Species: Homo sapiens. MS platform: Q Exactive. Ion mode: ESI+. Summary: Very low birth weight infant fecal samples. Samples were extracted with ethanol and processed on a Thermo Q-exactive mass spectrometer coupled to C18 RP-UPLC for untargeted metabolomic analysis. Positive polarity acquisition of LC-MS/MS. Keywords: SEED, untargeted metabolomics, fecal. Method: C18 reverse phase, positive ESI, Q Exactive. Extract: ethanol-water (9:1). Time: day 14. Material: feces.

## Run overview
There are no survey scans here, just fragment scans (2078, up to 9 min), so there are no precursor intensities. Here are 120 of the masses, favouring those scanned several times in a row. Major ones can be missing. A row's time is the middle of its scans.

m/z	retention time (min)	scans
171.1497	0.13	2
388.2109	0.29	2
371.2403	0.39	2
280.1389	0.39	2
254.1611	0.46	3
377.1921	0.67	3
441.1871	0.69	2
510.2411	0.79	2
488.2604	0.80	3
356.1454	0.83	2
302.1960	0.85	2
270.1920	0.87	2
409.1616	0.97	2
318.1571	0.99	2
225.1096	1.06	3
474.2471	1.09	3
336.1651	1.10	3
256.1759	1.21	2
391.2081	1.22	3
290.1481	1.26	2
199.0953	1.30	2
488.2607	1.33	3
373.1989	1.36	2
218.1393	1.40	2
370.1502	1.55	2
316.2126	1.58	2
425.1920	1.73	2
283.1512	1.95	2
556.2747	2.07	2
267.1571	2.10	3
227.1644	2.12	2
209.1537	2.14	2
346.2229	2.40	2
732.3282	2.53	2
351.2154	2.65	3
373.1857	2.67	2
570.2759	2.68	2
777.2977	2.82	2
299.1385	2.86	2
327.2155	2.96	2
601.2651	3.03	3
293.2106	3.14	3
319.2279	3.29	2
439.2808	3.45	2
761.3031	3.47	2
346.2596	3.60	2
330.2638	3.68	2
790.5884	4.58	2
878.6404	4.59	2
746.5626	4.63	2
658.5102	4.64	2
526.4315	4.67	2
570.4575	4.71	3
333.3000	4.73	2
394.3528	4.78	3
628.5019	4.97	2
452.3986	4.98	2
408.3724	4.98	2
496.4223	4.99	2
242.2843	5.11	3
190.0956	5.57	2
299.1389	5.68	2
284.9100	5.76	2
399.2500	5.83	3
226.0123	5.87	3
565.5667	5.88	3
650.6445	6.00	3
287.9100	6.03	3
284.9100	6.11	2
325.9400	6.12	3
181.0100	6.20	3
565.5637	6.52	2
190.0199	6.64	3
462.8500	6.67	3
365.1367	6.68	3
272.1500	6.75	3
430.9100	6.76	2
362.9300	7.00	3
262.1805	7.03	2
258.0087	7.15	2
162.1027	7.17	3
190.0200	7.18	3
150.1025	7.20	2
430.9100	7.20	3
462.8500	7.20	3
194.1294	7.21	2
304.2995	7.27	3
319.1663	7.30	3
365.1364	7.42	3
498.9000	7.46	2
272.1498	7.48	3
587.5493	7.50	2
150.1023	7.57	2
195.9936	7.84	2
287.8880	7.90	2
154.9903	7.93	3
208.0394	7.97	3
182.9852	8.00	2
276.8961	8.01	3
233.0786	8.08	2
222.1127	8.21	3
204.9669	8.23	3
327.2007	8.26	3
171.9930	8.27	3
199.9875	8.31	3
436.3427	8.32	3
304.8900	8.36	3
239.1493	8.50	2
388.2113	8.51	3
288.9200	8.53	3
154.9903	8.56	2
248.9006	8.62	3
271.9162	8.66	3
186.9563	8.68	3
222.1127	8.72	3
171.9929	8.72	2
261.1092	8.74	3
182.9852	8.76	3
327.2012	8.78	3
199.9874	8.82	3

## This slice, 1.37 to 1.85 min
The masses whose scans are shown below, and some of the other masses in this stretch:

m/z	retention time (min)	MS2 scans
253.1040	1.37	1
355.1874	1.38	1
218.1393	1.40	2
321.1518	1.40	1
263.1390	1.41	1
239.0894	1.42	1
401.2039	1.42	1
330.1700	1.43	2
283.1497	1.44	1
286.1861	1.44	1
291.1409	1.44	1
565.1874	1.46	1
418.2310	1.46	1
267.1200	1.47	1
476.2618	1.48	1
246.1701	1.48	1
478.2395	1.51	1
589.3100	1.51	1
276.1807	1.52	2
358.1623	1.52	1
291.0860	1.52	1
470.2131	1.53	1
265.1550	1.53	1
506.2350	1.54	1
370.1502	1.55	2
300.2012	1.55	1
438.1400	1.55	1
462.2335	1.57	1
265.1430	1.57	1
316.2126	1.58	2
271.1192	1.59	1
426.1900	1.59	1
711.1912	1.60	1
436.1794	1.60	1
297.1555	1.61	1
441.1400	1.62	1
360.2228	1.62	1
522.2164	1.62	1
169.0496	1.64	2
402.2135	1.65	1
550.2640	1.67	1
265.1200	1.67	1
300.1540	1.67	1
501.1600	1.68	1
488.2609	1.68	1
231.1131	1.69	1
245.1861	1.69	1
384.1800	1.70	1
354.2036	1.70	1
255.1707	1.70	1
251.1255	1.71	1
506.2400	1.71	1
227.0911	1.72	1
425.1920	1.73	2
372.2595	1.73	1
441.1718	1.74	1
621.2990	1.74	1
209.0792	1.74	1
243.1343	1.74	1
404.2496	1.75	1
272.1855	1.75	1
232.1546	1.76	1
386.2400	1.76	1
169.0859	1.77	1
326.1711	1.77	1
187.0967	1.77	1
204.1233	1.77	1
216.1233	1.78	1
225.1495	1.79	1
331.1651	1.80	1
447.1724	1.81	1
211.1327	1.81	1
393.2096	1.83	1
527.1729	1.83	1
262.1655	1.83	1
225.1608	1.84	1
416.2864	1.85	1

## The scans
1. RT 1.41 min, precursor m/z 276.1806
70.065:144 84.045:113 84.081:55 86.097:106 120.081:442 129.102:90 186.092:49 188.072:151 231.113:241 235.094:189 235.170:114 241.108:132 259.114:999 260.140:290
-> Ion formula C13H26NO5+; adduct and structure open. A better scan would help confirm this. Some main peaks are unassigned, so the spectrum may be mixed.

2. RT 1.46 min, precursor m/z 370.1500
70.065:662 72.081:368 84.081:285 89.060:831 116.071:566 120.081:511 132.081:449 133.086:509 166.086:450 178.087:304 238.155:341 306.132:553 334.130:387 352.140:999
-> Best ion formula, uncertain: C17H24NO8+. (p = 0.83).
Annotated peaks: 70.065 C4H8N+ | 72.081 C4H10N+ | 84.081 C5H10N+ | 89.060 C4H9O2+ | 116.071 C5H10NO2+ | 120.081 C8H10N+ | 132.081 C9H10N+ | 133.086 C6H13O3+ | 166.086 C9H12NO2+ | 178.087 C10H12NO2+ | 238.155 C14H22O3+• | 306.132 C16H20NO5+ (CH2O2 + H2O lost) | 334.130 C17H20NO6+ (2 H2O lost) | 352.140 C17H22NO7+ (H2O lost)

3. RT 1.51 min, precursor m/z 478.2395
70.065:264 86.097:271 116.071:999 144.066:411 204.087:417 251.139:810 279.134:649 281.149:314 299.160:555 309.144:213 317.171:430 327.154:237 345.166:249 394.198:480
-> Likely formula C20H35N3O10 ([M+H]+, ion C20H36N3O10+). (p = 0.79).
Structure candidates for C20H35N3O10 [M+H]+, most likely first: CC(C)CC(NC(=O)C(CO)NCC(=O)C(O)C(O)C(O)CO)C(=O)N1CCCC1C(=O)O (in silico): 7% | CCC(C)C(NC(=O)C(CO)NCC(=O)C(O)C(O)C(O)CO)C(=O)N1CCCC1C(=O)O (in silico): 3% | something else: 90%
Annotated peaks: 70.065 C4H8N+ | 86.097 C5H12N+ | 116.071 C5H10NO2+ | 144.066 C6H10NO3+ | 204.087 C8H14NO5+ | 251.139 C13H19N2O3+ | 281.149 C14H21N2O4+ | 299.160 C14H23N2O5+ | 317.171 C14H25N2O6+ | 327.154 C15H23N2O6+ | 345.166 C15H25N2O7+ | 394.198 C19H28N3O6+

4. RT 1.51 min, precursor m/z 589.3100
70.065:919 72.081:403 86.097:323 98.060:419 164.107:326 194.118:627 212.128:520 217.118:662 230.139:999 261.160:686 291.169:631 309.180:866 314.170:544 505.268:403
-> Likely formula C26H44N4O11 ([M+H]+, ion C26H45N4O11+). (p = 0.98).
Annotated peaks: 70.065 C4H8N+ | 72.081 C4H10N+ | 86.097 C5H12N+ | 98.060 C5H8NO+ | 164.107 C10H14NO+ | 194.118 C11H16NO2+ | 212.128 C11H18NO3+ | 217.118 C9H17N2O4+ | 230.139 C11H20NO4+ | 261.160 C15H21N2O2+ | 291.169 C16H23N2O3+ | 309.180 C16H25N2O4+ | 314.170 C14H24N3O5+

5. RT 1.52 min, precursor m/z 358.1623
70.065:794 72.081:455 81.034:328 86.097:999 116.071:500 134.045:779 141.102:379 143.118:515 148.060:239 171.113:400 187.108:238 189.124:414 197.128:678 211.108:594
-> Likely formula C15H23N3O7 ([M+H]+, ion C15H24N3O7+). (p = 0.77).
Annotated peaks: 70.065 C4H8N+ | 72.081 C4H10N+ | 81.034 C5H5O+ | 86.097 C5H12N+ | 116.071 C5H10NO2+ | 134.045 C4H8NO4+ | 141.102 C7H13N2O+ | 143.118 C7H15N2O+ | 148.060 C5H10NO4+ | 171.113 C8H15N2O2+ | 187.108 C8H15N2O3+ | 189.124 C8H17N2O3+ | 197.128 C10H17N2O2+ | 211.108 C10H15N2O3+

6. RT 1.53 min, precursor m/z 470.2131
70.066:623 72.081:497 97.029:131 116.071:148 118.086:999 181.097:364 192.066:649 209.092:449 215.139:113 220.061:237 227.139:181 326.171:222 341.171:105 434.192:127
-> Neutral losses: 2 H2O to 434.192, C5H7NO3 to 341.171. Fragments with one fitting formula: 118.086 C5H12NO2+, 116.071 C5H10NO2+, 72.081 C4H10N+, 70.066 C4H8N+. Often a marker: 70.066 (proline immonium); isomers are possible. Candidate ion formulas, none certain: C21H32N3O9+, score 0.38.

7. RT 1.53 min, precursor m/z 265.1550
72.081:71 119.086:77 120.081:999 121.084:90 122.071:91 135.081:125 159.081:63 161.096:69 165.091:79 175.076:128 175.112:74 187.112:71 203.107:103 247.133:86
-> Likely formula C14H20N2O3 ([M+H]+, ion C14H21N2O3+). (p = 0.98). Class: Carboxylic acids and derivatives.
Annotated peaks: 72.081 C4H10N+ | 119.086 C9H11+ | 120.081 C8H10N+ | 135.081 C9H11O+ | 159.081 C11H11O+ | 161.096 C11H13O+ | 165.091 C10H13O2+ | 175.076 C11H11O2+ (C3H10N2O lost) | 175.112 C12H15O+ (C2H6N2O2 lost) | 187.112 C13H15O+ (CH6N2O2 lost) | 203.107 C13H15O2+ (CH6N2O lost)

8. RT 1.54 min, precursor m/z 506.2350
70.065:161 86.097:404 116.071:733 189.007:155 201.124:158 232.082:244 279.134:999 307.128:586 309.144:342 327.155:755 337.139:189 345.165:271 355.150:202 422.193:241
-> Likely formula C21H35N3O11 ([M+H]+, ion C21H36N3O11+). (p = 0.88). Class: Carboxylic acids and derivatives.
Structure candidates for C21H35N3O11 [M+H]+, most likely first: CC(C)CC(NC(=O)C(CC(=O)O)NCC(=O)C(O)C(O)C(O)CO)C(=O)N1CCCC1C(=O)O (in silico): 8% | CCC(C)C(NC(=O)C(CC(=O)O)NCC(=O)C(O)C(O)C(O)CO)C(=O)N1CCCC1C(=O)O (in silico): 4% | something else: 88%
Annotated peaks: 70.065 C4H8N+ | 86.097 C5H12N+ | 116.071 C5H10NO2+ | 201.124 C9H17N2O3+ | 232.082 C9H14NO6+ | 279.134 C14H19N2O4+ | 309.144 C15H21N2O5+ | 327.155 C15H23N2O6+ | 345.165 C15H25N2O7+ | 355.150 C16H23N2O7+ | 422.193 C20H28N3O7+

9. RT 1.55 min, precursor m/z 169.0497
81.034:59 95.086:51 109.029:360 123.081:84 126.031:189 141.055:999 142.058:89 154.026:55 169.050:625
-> Likely formula C8H8O4 ([M+H]+, ion C8H9O4+). (p = 0.82).
Annotated peaks: 81.034 C5H5O+ (C3H4O3 lost) | 109.029 C6H5O2+ (C2H4O2 lost) | 126.031 C6H6O3+• | 141.055 C7H9O3+ (CO lost) | 169.050 C8H9O4+ precursor

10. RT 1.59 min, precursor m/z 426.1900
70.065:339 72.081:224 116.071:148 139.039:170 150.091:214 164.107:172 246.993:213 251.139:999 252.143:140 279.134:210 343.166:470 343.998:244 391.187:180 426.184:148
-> Fragments with one fitting formula: 116.071 C5H10NO2+, 72.081 C4H10N+, 70.065 C4H8N+. Often a marker: 70.065 (proline immonium); isomers are possible.

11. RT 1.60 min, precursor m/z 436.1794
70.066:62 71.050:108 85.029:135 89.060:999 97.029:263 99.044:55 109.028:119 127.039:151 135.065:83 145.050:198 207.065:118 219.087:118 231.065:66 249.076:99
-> Likely formula C18H26O11 ([M+NH4]+, ion C18H30NO11+). (p = 0.98). Class: Organooxygen compounds.
Annotated peaks: 71.050 C4H7O+ | 85.029 C4H5O2+ | 89.060 C4H9O2+ | 97.029 C5H5O2+ | 99.044 C5H7O2+ | 109.028 C6H5O2+ | 127.039 C6H7O3+ | 135.065 C5H11O4+ | 145.050 C6H9O4+ | 207.065 C11H11O4+ | 219.087 C9H15O6+ | 231.065 C13H11O4+

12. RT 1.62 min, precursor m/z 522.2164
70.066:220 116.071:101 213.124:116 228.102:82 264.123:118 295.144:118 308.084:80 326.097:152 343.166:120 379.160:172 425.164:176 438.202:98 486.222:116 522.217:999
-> Best ion formula, uncertain: C22H36NO13+. A better scan would help confirm this. (p = 0.61).
Annotated peaks: 228.102 C14H14NO2+ | 264.123 C14H18NO4+ | 308.084 C7H18NO12+ | 379.160 C16H27O10+ | 425.164 C17H29O12+ (C5H7NO lost) | 522.217 C22H36NO13+ precursor

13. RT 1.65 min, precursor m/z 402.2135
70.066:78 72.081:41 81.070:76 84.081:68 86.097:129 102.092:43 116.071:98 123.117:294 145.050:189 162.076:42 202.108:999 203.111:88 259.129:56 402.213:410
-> Likely formula C19H31NO8 ([M+H]+, ion C19H32NO8+). (p = 0.96). Class: Carboxylic acids and derivatives.
Structure candidates for C19H31NO8 [M+H]+, most likely first: CC1(C)CC(OC(=O)CCC(=O)O)CC(C)(C)N1CCOC(=O)CCC(=O)O (in silico): 22% | something else: 78%
Annotated peaks: 70.066 C4H8N+ | 72.081 C4H10N+ | 81.070 C6H9+ | 84.081 C5H10N+ | 86.097 C5H12N+ | 102.092 C5H12NO+ | 116.071 C5H10NO2+ | 123.117 C9H15+ | 145.050 C6H9O4+ | 162.076 C6H12NO4+ | 202.108 C9H16NO4+ | 402.213 C19H32NO8+ precursor

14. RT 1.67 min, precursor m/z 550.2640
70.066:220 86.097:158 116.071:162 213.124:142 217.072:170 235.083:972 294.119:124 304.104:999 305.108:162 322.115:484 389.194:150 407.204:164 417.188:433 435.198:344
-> Likely formula C24H35N7O8 ([M+H]+, ion C24H36N7O8+). (p = 0.84). Class: Polypeptides.
Annotated peaks: 70.066 C4H8N+ | 86.097 C5H12N+ | 116.071 C5H10NO2+ | 213.124 C10H17N2O3+ | 322.115 C13H16N5O5+ | 407.204 C18H27N6O5+ | 417.188 C19H25N6O5+ | 435.198 C19H27N6O6+

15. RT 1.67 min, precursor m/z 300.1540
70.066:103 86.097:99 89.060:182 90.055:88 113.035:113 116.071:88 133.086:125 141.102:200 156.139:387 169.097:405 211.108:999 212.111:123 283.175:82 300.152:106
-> Likely formula C13H21N3O5 ([M+H]+, ion C13H22N3O5+). (p = 0.81). Class: Carboxylic acids and derivatives.
Annotated peaks: 70.066 C4H8N+ | 86.097 C5H12N+ | 89.060 C4H9O2+ | 90.055 C3H8NO2+ | 113.035 C4H5N2O2+ | 116.071 C5H10NO2+ | 133.086 C6H13O3+ | 141.102 C7H13N2O+ | 156.139 C9H18NO+ | 169.097 C8H13N2O2+ | 211.108 C10H15N2O3+ (C3H7NO2 lost)

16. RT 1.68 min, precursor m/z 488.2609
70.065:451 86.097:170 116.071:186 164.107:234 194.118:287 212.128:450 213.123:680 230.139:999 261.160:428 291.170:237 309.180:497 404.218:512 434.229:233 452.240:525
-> Likely formula C22H37N3O9 ([M+H]+, ion C22H38N3O9+). (p = 0.83).
Structure candidates for C22H37N3O9 [M+H]+, most likely first: CC(C)CC(NCC(=O)C(O)C(O)C(O)CO)C(=O)N1CCCC1C(=O)N1CCCC1C(=O)O (in silico): 9% | CCC(C)C(NCC(=O)C(O)C(O)C(O)CO)C(=O)N1CCCC1C(=O)N1CCCC1C(=O)O (in silico): 5% | something else: 86%
Annotated peaks: 70.065 C4H8N+ | 86.097 C5H12N+ | 116.071 C5H10NO2+ | 164.107 C10H14NO+ | 194.118 C11H16NO2+ | 212.128 C11H18NO3+ | 213.123 C10H17N2O3+ | 230.139 C11H20NO4+ | 261.160 C15H21N2O2+ | 291.170 C16H23N2O3+ | 309.180 C16H25N2O4+ | 404.218 C21H30N3O5+ | 434.229 C22H32N3O6+ (3 H2O lost) | 452.240 C22H34N3O7+ (2 H2O lost)

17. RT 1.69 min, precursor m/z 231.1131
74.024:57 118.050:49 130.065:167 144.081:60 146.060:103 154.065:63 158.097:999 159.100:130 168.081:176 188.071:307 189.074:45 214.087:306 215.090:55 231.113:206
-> [M+H]+, C13H14N2O2, CC1NC(C(=O)O)Cc2c1[nH]c1ccccc21, Tetrahydroharman-3-carboxylic acid [level 2] A positional isomer or stereoisomer could give the same spectrum. Class: Alkaloids and derivatives / Harmala alkaloids.
Annotated peaks: 74.024 C2H4NO2+ | 130.065 C9H8N+ indolylmethyl (quinolinium) | 144.081 C10H10N+ (C3H5NO2 lost) | 146.060 C9H8NO+ (C4H7NO lost) | 154.065 C11H8N+ (C2H7NO2 lost) | 158.097 C11H12N+ (C2H3NO2 lost) | 168.081 C12H10N+ (CH5NO2 lost) | 188.071 C11H10NO2+ (C2H5N lost) | 214.087 C13H12NO2+ (NH3 lost) | 231.113 C13H15N2O2+ precursor

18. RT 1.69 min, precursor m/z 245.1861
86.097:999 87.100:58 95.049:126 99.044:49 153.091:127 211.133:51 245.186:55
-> Tentatively Leucylleucine, CC(C)CC(N)C(=O)NC(CC(C)C)C(=O)O or a related isomer (C12H24N2O3, [M+H]+). (p = 0.53). Class: Carboxylic acids and derivatives.
Annotated peaks: 86.097 C5H12N+ | 95.049 C6H7O+ | 99.044 C5H7O2+ | 153.091 C9H13O2+ | 245.186 C12H25N2O3+ precursor

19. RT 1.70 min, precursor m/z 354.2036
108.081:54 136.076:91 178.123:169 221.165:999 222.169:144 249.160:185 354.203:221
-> Best ion formula, uncertain: C17H28N3O5+. (p = 0.73).
Annotated peaks: 108.081 C7H10N+ | 136.076 C8H10NO+ | 178.123 C11H16NO+ | 221.165 C13H21N2O+ | 249.160 C14H21N2O2+ | 354.203 C17H28N3O5+ precursor

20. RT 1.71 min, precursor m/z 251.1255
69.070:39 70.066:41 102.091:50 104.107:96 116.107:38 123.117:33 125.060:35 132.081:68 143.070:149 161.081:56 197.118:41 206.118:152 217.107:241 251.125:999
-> Fragments with one fitting formula: 132.081 C9H10N+, 123.117 C9H15+, 104.107 C5H14NO+, 70.066 C4H8N+, 69.070 C5H9+. Often a marker: 104.107 (choline), 70.066 (proline immonium); isomers are possible.

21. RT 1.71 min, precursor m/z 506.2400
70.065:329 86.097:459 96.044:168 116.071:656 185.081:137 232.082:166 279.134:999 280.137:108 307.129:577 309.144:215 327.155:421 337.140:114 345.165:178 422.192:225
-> Fragments with one fitting formula: 116.071 C5H10NO2+, 86.097 C5H12N+, 70.065 C4H8N+. Often a marker: 70.065 (proline immonium); isomers are possible.

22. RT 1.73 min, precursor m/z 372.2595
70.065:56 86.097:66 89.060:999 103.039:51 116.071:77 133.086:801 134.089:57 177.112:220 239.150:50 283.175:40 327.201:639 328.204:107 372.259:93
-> Likely formula C16H34O8 ([M+NH4]+, ion C16H38NO8+). (p = 0.87). Class: Organooxygen compounds.
Annotated peaks: 89.060 C4H9O2+ | 103.039 C4H7O3+ | 133.086 C6H13O3+ | 177.112 C8H17O4+ | 239.150 C10H23O6+ | 283.175 C12H27O7+ (C4H11NO lost) | 327.201 C14H31O8+ (C2H7N lost) | 372.259 C16H38NO8+ precursor

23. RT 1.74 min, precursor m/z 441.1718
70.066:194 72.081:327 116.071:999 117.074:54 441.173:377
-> Fragments with one fitting formula: 116.071 C5H10NO2+, 72.081 C4H10N+, 70.066 C4H8N+. Often a marker: 70.066 (proline immonium); isomers are possible.

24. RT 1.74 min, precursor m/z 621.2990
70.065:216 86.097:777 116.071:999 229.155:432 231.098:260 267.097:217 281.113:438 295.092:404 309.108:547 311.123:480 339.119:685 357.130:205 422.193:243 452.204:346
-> Fragments with one fitting formula: 116.071 C5H10NO2+, 86.097 C5H12N+, 70.065 C4H8N+. Often a marker: 86.097 (leucine or isoleucine immonium), 70.065 (proline immonium); isomers are possible.

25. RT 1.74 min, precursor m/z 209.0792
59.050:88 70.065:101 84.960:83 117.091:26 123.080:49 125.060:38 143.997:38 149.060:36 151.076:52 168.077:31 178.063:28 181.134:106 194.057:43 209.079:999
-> Fragments with one fitting formula: 70.065 C4H8N+, 59.050 C3H7O+. Often a marker: 70.065 (proline immonium); isomers are possible.

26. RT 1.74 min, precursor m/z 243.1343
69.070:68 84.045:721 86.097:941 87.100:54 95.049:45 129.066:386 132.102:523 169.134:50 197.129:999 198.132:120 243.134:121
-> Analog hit: Pyroglutamylvaline | CC(C)C(NC(=O)C1CCC(=O)N1)C(=O)O | [M+H]+ | delta +14.0157 | +CH2. Formula C11H18N2O4, [M+H]+. Suggests one more CH2 (methylated form or homolog). The scaffold is a hypothesis.
Annotated peaks: 69.070 C5H9+ | 84.045 C4H6NO+ | 86.097 C5H12N+ | 129.066 C5H9N2O2+ | 132.102 C6H14NO2+ | 169.134 C9H17N2O+ (C2H2O3 lost) | 197.129 C10H17N2O2+ (CH2O2 lost) | 243.134 C11H19N2O4+ precursor

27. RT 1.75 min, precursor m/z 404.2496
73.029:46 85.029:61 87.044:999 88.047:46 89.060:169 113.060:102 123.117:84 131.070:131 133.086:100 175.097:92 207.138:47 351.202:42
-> Best ion formula, uncertain: C16H38NO10+. Another ion of the same compound would help confirm this. (p = 0.77).
Annotated peaks: 73.029 C3H5O2+ | 85.029 C4H5O2+ | 87.044 C4H7O2+ | 89.060 C4H9O2+ | 113.060 C6H9O2+ | 123.117 C9H15+ | 131.070 C6H11O3+ | 133.086 C6H13O3+ | 175.097 C8H15O4+ | 207.138 C13H19O2+ | 351.202 C16H31O8+ (2 H2O + NH3 lost)

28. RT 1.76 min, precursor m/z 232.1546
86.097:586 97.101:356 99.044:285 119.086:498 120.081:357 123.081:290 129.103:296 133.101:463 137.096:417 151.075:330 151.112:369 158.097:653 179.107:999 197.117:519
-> Best ion formula, uncertain: C11H22NO4+. (p = 0.83).
Annotated peaks: 86.097 C5H12N+ | 97.101 C7H13+ | 99.044 C5H7O2+ | 119.086 C9H11+ | 120.081 C8H10N+ | 123.081 C8H11O+ | 133.101 C10H13+ | 137.096 C9H13O+ | 151.075 C9H11O2+ | 151.112 C10H15O+ | 179.107 C11H15O2+ (2 H2O + NH3 lost) | 197.117 C11H17O3+ (H2O + NH3 lost)

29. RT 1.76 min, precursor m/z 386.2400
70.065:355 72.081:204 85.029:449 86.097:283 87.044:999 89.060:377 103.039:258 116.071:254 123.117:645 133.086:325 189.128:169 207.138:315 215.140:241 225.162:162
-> Ion formula C16H36NO9+; adduct and structure open. A better scan would help confirm this. (p = 0.92).
Annotated peaks: 85.029 C4H5O2+ | 87.044 C4H7O2+ | 89.060 C4H9O2+ | 103.039 C4H7O3+ | 123.117 C9H15+ | 133.086 C6H13O3+ | 189.128 C13H17O+ | 207.138 C13H19O2+

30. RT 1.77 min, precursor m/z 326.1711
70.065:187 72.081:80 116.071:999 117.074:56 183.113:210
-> Ion formula C15H24N3O5+; adduct and structure open. (p = 0.97). Class: Carboxylic acids and derivatives.
Structure candidates, most likely first: Glu-Val-Pro, CC(C)C(NC(=O)C(N)CCC(=O)O)C(=O)N1CCCC1C(=O)O as [M+H-H2O]+: 10% | CC(C)C(NC(=O)C1CCC(=O)N1)C(=O)N1CCCC1C(=O)O as [M+H]+ (in silico): 7% | something else: 83%
Annotated peaks: 70.065 C4H8N+ | 72.081 C4H10N+ | 116.071 C5H10NO2+ | 183.113 C9H15N2O2+

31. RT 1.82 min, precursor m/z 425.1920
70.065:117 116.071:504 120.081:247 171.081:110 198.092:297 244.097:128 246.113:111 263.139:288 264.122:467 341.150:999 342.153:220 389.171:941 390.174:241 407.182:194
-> Likely formula C20H28N2O8 ([M+H]+, ion C20H29N2O8+). (p = 0.95). Class: Carboxylic acids and derivatives.
Structure candidates for C20H28N2O8 [M+H]+, most likely first: O=C(CNC(Cc1ccccc1)C(=O)N1CCCC1C(=O)O)C(O)C(O)C(O)CO (in silico): 13% | O=C(O)C1CCCN1C(=O)C(Cc1ccccc1)NCC1(O)OC(CO)C(O)C1O (in silico): 4% | something else: 83%
Annotated peaks: 70.065 C4H8N+ | 116.071 C5H10NO2+ | 120.081 C8H10N+ | 171.081 C12H11O+ | 198.092 C13H12NO+ | 244.097 C14H14NO3+ | 246.113 C14H16NO3+ | 263.139 C14H19N2O3+ | 264.122 C14H18NO4+ | 341.150 C19H21N2O4+ | 389.171 C20H25N2O6+ (2 H2O lost) | 407.182 C20H27N2O7+ (H2O lost)

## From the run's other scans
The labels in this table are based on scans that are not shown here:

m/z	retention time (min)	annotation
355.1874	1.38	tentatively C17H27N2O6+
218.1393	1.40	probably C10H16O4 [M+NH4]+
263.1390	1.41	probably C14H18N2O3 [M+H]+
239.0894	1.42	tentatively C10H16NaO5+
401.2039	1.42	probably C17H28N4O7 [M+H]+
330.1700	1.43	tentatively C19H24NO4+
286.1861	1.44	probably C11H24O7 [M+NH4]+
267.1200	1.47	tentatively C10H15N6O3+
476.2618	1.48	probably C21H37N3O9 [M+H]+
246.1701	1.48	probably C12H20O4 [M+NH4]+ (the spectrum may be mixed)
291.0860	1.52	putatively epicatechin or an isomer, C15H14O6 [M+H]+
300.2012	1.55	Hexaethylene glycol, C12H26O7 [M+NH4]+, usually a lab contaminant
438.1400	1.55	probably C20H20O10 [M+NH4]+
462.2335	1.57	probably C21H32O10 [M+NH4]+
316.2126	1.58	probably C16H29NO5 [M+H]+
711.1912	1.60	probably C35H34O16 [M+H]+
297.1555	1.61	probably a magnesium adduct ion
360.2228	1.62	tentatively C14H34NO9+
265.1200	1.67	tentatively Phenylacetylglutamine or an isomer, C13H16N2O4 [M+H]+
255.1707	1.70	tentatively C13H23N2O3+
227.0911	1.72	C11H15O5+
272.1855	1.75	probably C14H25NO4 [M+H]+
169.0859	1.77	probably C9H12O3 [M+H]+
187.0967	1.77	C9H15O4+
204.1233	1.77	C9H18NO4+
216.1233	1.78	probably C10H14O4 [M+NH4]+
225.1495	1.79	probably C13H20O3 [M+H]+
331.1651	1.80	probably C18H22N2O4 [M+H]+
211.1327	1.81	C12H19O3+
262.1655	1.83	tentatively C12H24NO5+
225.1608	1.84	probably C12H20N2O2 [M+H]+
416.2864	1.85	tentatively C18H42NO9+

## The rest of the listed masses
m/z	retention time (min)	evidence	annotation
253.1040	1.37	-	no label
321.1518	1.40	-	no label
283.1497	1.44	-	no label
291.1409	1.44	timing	probably [M+Na]+ of the molecule that gives 286.1861 (C11H24O7)
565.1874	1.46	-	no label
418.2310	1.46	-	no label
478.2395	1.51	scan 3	probably C20H35N3O10 [M+H]+
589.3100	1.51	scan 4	probably C26H44N4O11 [M+H]+
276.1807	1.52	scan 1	probably C13H26NO5+ (the spectrum may be mixed)
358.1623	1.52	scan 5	probably C15H23N3O7 [M+H]+
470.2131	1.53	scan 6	no label
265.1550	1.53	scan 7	probably C14H20N2O3 [M+H]+
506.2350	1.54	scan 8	probably C21H35N3O11 [M+H]+
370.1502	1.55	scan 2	tentatively C17H24NO8+
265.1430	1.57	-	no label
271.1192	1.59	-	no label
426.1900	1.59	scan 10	no label
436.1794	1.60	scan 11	probably C18H26O11 [M+NH4]+
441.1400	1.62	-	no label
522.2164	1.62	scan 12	tentatively C22H36NO13+
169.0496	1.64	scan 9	probably C8H8O4 [M+H]+
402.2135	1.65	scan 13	probably C19H31NO8 [M+H]+
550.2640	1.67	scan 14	probably C24H35N7O8 [M+H]+
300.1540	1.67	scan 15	probably C13H21N3O5 [M+H]+
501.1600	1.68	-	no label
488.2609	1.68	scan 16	probably C22H37N3O9 [M+H]+
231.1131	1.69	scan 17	putatively Tetrahydroharman-3-carboxylic acid, C13H14N2O2 [M+H]+
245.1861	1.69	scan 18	tentatively Leucylleucine or an isomer, C12H24N2O3 [M+H]+
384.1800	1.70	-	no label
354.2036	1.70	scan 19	tentatively C17H28N3O5+
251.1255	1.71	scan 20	no label
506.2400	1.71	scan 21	no label
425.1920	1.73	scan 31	probably C20H28N2O8 [M+H]+
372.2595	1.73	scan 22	probably C16H34O8 [M+NH4]+
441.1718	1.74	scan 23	no label
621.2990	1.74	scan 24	no label
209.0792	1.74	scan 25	no label
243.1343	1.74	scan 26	probably C11H18N2O4 [M+H]+
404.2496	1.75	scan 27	tentatively C16H38NO10+
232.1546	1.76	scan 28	tentatively C11H22NO4+
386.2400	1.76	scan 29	probably C16H36NO9+
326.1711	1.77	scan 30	C15H24N3O5+
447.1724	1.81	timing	probably [M+Na]+ of the molecule that gives 425.1920 (C20H28N2O8)
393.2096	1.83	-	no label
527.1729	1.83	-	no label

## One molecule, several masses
- At 1.44 min, 2 masses probably come from one molecule, C11H24O7: 286.1861 [M+NH4]+ and 291.1409 [M+Na]+.
- At 1.73 min, 2 masses probably come from one molecule, C20H28N2O8: 425.1920 [M+H]+ and 447.1724 [M+Na]+.